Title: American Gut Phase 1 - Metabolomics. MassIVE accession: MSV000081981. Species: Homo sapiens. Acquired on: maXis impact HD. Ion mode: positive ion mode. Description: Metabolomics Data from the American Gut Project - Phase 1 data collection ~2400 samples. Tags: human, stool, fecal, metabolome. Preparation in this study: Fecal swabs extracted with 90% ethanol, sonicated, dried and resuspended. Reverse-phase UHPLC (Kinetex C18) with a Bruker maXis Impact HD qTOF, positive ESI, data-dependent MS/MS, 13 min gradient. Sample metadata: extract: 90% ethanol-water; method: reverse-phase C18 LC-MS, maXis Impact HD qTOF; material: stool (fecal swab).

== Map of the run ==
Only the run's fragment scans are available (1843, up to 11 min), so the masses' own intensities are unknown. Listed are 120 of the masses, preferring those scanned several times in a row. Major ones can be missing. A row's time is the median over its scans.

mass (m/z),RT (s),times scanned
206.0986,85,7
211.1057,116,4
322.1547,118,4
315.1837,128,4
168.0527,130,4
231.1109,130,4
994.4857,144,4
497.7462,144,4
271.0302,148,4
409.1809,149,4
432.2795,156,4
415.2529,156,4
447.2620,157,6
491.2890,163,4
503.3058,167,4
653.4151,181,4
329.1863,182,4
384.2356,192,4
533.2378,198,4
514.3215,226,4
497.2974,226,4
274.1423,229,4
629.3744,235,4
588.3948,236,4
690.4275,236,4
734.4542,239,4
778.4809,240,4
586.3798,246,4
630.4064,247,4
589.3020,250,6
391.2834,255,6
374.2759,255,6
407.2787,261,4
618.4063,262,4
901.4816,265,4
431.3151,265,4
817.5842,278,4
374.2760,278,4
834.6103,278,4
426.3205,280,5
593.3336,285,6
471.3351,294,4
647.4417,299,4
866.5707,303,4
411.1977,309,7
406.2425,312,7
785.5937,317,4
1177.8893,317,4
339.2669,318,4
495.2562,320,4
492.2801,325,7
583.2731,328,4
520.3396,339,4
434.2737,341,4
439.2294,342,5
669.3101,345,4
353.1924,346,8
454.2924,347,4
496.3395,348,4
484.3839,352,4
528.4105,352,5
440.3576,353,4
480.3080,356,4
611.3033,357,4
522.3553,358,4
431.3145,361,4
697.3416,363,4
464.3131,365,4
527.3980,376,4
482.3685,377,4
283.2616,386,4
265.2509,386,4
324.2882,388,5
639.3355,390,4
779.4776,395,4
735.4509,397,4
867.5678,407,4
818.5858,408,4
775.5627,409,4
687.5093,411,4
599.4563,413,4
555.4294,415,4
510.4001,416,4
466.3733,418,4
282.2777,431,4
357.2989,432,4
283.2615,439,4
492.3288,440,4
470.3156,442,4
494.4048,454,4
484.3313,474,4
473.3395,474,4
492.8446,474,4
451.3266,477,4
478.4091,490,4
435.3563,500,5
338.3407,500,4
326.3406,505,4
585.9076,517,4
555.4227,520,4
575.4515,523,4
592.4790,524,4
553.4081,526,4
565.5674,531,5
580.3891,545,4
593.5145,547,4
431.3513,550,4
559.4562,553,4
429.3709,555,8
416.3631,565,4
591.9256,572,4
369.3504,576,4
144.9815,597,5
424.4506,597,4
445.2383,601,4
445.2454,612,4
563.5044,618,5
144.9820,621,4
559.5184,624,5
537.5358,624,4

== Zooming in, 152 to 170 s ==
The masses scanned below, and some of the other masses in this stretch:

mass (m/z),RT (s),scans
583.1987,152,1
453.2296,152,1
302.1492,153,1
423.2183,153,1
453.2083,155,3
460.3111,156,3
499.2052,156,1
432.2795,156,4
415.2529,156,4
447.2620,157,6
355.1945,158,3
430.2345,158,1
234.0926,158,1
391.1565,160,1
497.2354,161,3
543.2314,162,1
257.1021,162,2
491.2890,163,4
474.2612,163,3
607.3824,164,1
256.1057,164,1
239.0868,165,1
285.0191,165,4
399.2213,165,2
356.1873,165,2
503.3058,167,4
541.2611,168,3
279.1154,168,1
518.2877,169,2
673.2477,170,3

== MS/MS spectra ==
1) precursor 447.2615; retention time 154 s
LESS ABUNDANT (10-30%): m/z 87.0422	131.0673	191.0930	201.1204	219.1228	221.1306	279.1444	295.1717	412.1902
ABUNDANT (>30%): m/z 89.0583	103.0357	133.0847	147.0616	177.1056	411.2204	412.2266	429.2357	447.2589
By mass alone: 89.0583 C4H9O2+, 87.0422 C4H7O2+. Often a marker: 89.0583 (polyethylene glycol unit); isomers are possible. Formula: undetermined. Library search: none.

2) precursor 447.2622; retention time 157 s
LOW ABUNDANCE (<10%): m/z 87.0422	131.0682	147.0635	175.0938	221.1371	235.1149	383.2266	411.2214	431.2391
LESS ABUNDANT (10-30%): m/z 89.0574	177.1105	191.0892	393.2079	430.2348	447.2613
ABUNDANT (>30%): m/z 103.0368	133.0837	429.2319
By mass alone: 103.0368 C4H7O3+, 89.0574 C4H9O2+, 87.0422 C4H7O2+. Often a marker: 89.0574 (polyethylene glycol unit); isomers are possible. Ranked ion formulas (unconfirmed): C20H39N4O5S+ 0.29. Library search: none.

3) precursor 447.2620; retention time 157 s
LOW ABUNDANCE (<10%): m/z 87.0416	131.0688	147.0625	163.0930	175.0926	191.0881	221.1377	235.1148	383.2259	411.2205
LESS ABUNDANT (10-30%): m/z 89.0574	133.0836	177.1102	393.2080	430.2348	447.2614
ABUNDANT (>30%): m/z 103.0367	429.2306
By mass alone: 103.0367 C4H7O3+, 89.0574 C4H9O2+. Often a marker: 89.0574 (polyethylene glycol unit); isomers are possible. Ranked ion formulas (unconfirmed): C20H39N4O5S+ 0.28. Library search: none.

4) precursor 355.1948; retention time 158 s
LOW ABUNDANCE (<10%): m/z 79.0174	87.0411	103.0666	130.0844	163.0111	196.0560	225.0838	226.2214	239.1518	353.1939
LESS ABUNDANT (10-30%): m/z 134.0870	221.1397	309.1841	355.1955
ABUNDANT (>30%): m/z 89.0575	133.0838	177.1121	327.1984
Likely formula C15H30O9 ([M+H]+, ion C15H31O9+). Confidence 0.75.
Peak assignments:
  355.1955: C15H31O9+ (precursor)
  327.1984: C14H31O8+ loss of CO
  221.1397: C10H21O5+ loss of C5H10O4
  177.1121: C8H17O4+ loss of C7H14O5
  89.0575: C4H9O2+
  79.0174: C5H3O+
Candidates for C15H30O9 [M+H]+, with the chance of each:
  O=COCCOCCOCCOCCOCCOCCOCCO (in silico), p=0.19
  none of these, p=0.81

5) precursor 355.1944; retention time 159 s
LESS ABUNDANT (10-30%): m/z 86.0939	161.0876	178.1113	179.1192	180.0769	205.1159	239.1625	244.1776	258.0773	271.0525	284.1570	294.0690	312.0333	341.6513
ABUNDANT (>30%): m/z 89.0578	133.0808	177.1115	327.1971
Likely formula C15H30O9 ([M+H]+, ion C15H31O9+). This scan alone may not settle the call. Confidence 0.70.
Peak assignments:
  327.1971: C14H31O8+ loss of CO
  239.1625: C14H23O3+
  177.1115: C8H17O4+ loss of C7H14O5
  89.0578: C4H9O2+
Candidates for C15H30O9 [M+H]+, with the chance of each:
  O=C(O)CCOCCOCCOCCOCCOCCOCCO, p=0.24
  COC(=O)COCCOCCOCCOCCOCCOCCO, p=0.08
  COCC(=O)OCCOCCOCCOCCOCCOCCO, p=0.04
  none of these, p=0.64

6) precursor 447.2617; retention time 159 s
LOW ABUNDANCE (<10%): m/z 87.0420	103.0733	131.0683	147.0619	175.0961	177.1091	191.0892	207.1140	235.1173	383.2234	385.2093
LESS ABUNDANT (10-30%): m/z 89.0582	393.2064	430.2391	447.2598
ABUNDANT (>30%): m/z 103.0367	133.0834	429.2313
By mass alone: 103.0367 C4H7O3+, 89.0582 C4H9O2+, 87.0420 C4H7O2+. Often a marker: 89.0582 (polyethylene glycol unit); isomers are possible. Ranked ion formulas (unconfirmed): C20H39N4O5S+ 0.29. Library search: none.

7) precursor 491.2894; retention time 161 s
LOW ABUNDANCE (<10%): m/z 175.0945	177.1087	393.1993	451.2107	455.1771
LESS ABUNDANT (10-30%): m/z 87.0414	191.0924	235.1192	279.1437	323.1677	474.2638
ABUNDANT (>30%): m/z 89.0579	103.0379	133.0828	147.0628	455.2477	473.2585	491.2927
Tentative composition C28H44O5P+. This spectrum alone may not be enough to confirm it. Much of the strong signal is not assigned to this ion.

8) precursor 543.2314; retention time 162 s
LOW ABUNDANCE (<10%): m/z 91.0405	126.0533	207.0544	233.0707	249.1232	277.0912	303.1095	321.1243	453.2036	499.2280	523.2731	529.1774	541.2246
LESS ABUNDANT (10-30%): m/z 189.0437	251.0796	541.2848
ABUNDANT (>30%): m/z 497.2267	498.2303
Losses from the precursor: CH2O2 to 497.2267. Ranked ion formulas (unconfirmed): C28H35N2O9+ 0.40. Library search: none.

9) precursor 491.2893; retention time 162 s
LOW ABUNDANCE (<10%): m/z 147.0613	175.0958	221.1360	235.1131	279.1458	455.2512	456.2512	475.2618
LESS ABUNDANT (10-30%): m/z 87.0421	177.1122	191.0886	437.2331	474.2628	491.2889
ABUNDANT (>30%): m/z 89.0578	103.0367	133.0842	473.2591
Tentative composition C28H44O5P+. This spectrum alone may not be enough to confirm it. Much of the strong signal is not assigned to this ion.

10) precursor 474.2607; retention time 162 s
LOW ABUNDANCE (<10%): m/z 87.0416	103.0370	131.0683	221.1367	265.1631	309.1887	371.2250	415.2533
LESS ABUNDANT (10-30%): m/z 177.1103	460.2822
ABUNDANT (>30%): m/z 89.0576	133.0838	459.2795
Tentative composition C25H36N3O6+. This ion alone may not settle the call. Much of the strong signal is not assigned to this ion.

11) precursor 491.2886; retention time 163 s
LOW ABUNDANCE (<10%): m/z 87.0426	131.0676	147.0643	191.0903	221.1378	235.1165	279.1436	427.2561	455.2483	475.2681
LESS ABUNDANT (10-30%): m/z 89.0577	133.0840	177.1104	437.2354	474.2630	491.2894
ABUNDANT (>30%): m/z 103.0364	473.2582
Tentative composition C28H44O5P+. This spectrum alone may not be enough to confirm it. Much of the strong signal is not assigned to this ion.

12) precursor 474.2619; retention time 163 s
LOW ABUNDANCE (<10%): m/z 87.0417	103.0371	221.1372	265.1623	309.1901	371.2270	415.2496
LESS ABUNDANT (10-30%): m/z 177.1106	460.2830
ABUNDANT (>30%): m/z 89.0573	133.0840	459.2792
By mass alone: 103.0371 C4H7O3+, 89.0573 C4H9O2+. Often a marker: 89.0573 (polyethylene glycol unit); isomers are possible. Formula: undetermined. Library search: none.

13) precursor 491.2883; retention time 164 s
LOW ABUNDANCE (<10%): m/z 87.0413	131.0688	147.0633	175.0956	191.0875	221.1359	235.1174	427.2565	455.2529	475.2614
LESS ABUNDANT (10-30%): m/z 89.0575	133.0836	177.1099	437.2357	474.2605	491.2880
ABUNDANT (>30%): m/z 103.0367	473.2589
Tentative composition C28H44O5P+. This spectrum alone may not be enough to confirm it. Much of the strong signal is not assigned to this ion.

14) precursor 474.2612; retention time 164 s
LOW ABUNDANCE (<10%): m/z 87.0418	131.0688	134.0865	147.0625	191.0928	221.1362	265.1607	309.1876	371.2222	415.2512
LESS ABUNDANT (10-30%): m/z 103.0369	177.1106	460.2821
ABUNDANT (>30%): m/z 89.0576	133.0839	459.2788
By mass alone: 103.0369 C4H7O3+, 89.0576 C4H9O2+, 87.0418 C4H7O2+. Often a marker: 89.0576 (polyethylene glycol unit); isomers are possible. Formula: undetermined. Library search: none.

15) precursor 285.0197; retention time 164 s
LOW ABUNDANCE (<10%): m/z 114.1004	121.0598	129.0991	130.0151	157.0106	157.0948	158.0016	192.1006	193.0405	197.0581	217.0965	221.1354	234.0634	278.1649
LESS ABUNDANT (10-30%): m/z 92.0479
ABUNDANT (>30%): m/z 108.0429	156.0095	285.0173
[M+H]+ of C10H9ClN4O2S, probably Sulfachloropyridazine, Nc1ccc(S(=O)(=O)Nc2ccc(Cl)nn2)cc1. Confidence 0.78. Likely class: Benzene and substituted derivatives.
Peak assignments:
  285.0173: C10H10ClN4O2S+ (precursor)
  156.0095: C6H6NO2S+ from *S(=O)(=O)c1ccc(N)cc1
  130.0151: C4H5ClN3+ from *Nc1ccc(Cl)nn1
  108.0429: C6H6NO+ loss of C4H4ClN3OS
  92.0479: C6H6N+ from *c1ccc(N)cc1
Candidates for C10H9ClN4O2S [M+H]+, with the chance of each:
  Sulfachloropyridazine, Nc1ccc(S(=O)(=O)Nc2ccc(Cl)nn2)cc1, p=0.78
  Sulfaclozine, Nc1ccc(S(=O)(=O)Nc2cncc(Cl)n2)cc1, p=0.05
  none of these, p=0.17

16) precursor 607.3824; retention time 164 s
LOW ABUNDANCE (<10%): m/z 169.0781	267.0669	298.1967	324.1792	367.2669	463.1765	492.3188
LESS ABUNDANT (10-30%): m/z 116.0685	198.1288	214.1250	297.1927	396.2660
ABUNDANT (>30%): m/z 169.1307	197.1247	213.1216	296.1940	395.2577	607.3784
Tentatively CC(C)C(NC(=O)C1CCCN1)C(=O)NC(C(=O)NC(C(=O)N1CCCC1C(=O)N1CCCC1C(=O)O)C(C)C)C(C)C or a related isomer (C30H50N6O7, [M+H]+). Confidence 0.59. Likely class: Polypeptides.
Peak assignments:
  607.3784: C30H51N6O7+ (precursor)
  492.3188: C25H42N5O5+ loss of C5H9NO2
  213.1216: C10H17N2O3+
  197.1247: C5H17N4O4+

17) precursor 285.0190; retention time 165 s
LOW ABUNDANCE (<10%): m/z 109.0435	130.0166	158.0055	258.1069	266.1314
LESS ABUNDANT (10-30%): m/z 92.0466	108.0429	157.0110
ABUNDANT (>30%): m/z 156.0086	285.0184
[M+H]+ of C10H9ClN4O2S, probably Sulfachloropyridazine, Nc1ccc(S(=O)(=O)Nc2ccc(Cl)nn2)cc1. Confidence 0.88. Likely class: Benzene and substituted derivatives.
Peak assignments:
  285.0184: C10H10ClN4O2S+ (precursor)
  130.0166: C4H5ClN3+ from *Nc1ccc(Cl)nn1
  108.0429: C6H6NO+ loss of C4H4ClN3OS
Candidates for C10H9ClN4O2S [M+H]+, with the chance of each:
  Sulfachloropyridazine, Nc1ccc(S(=O)(=O)Nc2ccc(Cl)nn2)cc1, p=0.88
  Sulfaclozine, Nc1ccc(S(=O)(=O)Nc2cncc(Cl)n2)cc1, p=0.04
  none of these, p=0.08

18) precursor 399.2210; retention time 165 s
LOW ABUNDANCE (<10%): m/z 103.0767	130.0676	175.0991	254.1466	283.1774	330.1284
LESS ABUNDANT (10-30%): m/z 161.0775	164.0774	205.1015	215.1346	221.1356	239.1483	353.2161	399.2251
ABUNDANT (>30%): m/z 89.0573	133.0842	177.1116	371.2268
Likely formula C17H34O10 ([M+H]+, ion C17H35O10+). Confidence 0.81.
Peak assignments:
  399.2251: C17H35O10+ (precursor)
  371.2268: C16H35O9+ loss of CO
  353.2161: C16H33O8+ loss of CH2O2
  239.1483: C10H23O6+ loss of C7H12O4
  221.1356: C10H21O5+ loss of C7H14O5
  205.1015: C16H13+
  177.1116: C8H17O4+
  103.0767: C5H11O2+
  89.0573: C4H9O2+
Candidates for C17H34O10 [M+H]+, with the chance of each:
  O=C(O)CCOCCOCCOCCOCCOCCOCCOCCO, p=0.43
  COC(=O)COCCOCCOCCOCCOCCOCCOCCO, p=0.05
  none of these, p=0.52

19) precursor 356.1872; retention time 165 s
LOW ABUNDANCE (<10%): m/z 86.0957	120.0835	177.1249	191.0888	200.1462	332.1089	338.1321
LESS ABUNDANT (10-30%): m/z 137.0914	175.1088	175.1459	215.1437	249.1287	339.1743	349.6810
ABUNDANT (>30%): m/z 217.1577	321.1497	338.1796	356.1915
Losses from the precursor: H2O + NH3 to 321.1497. Ranked ion formulas (unconfirmed): C18H30NO4S+ 0.69. Assuming C18H30NO4S+: assigned ions: 338.1796 C18H28NO3S+, 321.1497 C18H25O3S+, 249.1287 C15H21OS+, 217.1577 C15H21O+, 200.1462 C11H22NS+, 191.0888 C12H15S+, 177.1249 C12H17O+, 175.1459 C13H19+, 175.1088 C12H15O+, 120.0835 C5H14NS+, 86.0957 C5H12N+. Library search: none.

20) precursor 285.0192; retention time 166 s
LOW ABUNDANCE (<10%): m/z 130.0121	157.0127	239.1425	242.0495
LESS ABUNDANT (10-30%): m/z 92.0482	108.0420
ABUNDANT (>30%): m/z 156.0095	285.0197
[M+H]+ of C10H9ClN4O2S, probably Sulfachloropyridazine, Nc1ccc(S(=O)(=O)Nc2ccc(Cl)nn2)cc1. Confidence 0.89. Likely class: Benzene and substituted derivatives.
Peak assignments:
  285.0197: C10H10ClN4O2S+ (precursor)
  156.0095: C6H6NO2S+ from *S(=O)(=O)c1ccc(N)cc1
  92.0482: C6H6N+ from *c1ccc(N)cc1
Candidates for C10H9ClN4O2S [M+H]+, with the chance of each:
  Sulfachloropyridazine, Nc1ccc(S(=O)(=O)Nc2ccc(Cl)nn2)cc1, p=0.89
  Sulfaclozine, Nc1ccc(S(=O)(=O)Nc2cncc(Cl)n2)cc1, p=0.04
  none of these, p=0.07

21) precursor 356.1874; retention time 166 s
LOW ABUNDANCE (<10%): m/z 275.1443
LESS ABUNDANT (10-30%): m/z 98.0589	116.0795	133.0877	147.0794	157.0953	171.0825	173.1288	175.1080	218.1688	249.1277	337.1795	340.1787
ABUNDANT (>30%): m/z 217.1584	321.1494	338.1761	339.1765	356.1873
Losses from the precursor: H2O to 338.1761, H2O + NH3 to 321.1494. By mass alone: 116.0795 C4H10N3O+. Formula: undetermined. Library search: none.

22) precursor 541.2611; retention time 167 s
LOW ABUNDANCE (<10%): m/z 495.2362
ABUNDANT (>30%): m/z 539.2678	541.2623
Tentative composition C22H46KO12+. This ion alone may not settle the call. Much of the strong signal is not assigned to this ion.

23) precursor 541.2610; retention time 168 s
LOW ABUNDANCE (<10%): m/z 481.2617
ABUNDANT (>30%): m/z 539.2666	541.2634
Tentative composition C22H46KO12+. This ion alone may not settle the call. Much of the strong signal is not assigned to this ion.

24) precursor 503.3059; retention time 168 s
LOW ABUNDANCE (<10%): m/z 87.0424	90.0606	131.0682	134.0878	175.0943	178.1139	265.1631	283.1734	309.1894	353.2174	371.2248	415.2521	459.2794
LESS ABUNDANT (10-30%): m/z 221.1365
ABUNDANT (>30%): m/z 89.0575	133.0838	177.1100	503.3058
Neutral formula C22H46O12 ([M+H]+); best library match undecaethylene glycol, SMILES OCCOCCOCCOCCOCCOCCOCCOCCOCCOCCOCCO. Stereochemistry is not determined. Belongs to Organooxygen compounds.
Peak assignments:
  503.3058: C22H47O12+ (precursor)
  283.1734: C12H27O7+ from *OCCOCCOCCOCCOCCOCCO
  265.1631: C12H25O6+ from *CCOCCOCCOCCOCCOCCO
  221.1365: C10H21O5+ from *CCOCCOCCOCCOCCO
  177.1100: C8H17O4+ from *CCOCCOCCOCCO
  175.0943: C8H15O4+
  131.0682: C6H11O3+
  89.0575: C4H9O2+ from *CCOCCO
  87.0424: C4H7O2+

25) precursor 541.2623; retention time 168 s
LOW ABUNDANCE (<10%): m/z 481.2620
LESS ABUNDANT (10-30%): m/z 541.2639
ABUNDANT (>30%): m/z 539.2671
Comes out with scan 24, and the two masses fit one molecule, C22H46O12, as [M+H]+ there and [M+K]+ here. So this ion is probably C22H46KO12+.

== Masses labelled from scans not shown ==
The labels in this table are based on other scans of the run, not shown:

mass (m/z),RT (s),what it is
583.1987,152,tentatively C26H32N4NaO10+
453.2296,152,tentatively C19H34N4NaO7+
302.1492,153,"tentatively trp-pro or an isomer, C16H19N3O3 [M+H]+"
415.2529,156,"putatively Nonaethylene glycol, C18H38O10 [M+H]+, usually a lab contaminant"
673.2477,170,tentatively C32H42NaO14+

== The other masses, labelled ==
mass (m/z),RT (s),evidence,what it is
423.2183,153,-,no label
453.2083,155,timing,"probably [M+K]+ of the molecule that gives 415.2529 (putatively Nonaethylene glycol), usually a lab contaminant"
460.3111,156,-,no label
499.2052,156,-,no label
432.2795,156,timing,"probably [M+NH4]+ of the molecule that gives 415.2529 (putatively Nonaethylene glycol), usually a lab contaminant"
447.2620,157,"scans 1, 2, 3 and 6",no label
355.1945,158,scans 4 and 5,probably C15H30O9 [M+H]+
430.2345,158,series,"likely a PEG-type polymer or detergent, one of a series with steps of C2H4O"
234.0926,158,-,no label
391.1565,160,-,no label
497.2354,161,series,"likely a PEG-type polymer or detergent, one of a series with steps of C2H4O"
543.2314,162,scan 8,no label
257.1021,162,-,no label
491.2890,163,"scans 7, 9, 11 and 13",tentatively C28H44O5P+ (the spectrum may be mixed)
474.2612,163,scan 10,tentatively C25H36N3O6+ (the spectrum may be mixed)
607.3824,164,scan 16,"tentatively CC(C)C(NC(=O)C1CCCN1)C(=O)NC(C(=O)NC(C(=O)N1CCCC1C(=O)N1CCCC1C(=O)O)C(C)C)C(C)C or an isomer, C30H50N6O7 [M+H]+"
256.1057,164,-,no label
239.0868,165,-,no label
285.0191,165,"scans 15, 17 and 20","likely Sulfachloropyridazine, C10H9ClN4O2S [M+H]+, often an added standard"
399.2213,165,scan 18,probably C17H34O10 [M+H]+
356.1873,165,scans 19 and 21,no label
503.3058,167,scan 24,"putatively undecaethylene glycol, C22H46O12 [M+H]+, usually a lab contaminant"
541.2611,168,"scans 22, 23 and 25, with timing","probably [M+K]+ of the molecule that gives 503.3058 (putatively undecaethylene glycol), usually a lab contaminant"
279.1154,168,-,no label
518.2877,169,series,"likely a PEG-type polymer or detergent, one of a series with steps of C2H4O"

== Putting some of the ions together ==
- At 156 s, 3 masses probably come from one molecule, putatively Nonaethylene glycol (C18H38O10), usually a lab contaminant: 415.2529 [M+H]+, 432.2795 [M+NH4]+ and 453.2083 [M+K]+.
- At 167 s, 2 masses probably come from one molecule, putatively undecaethylene glycol (C22H46O12), usually a lab contaminant: 503.3058 [M+H]+ and 541.2611 [M+K]+.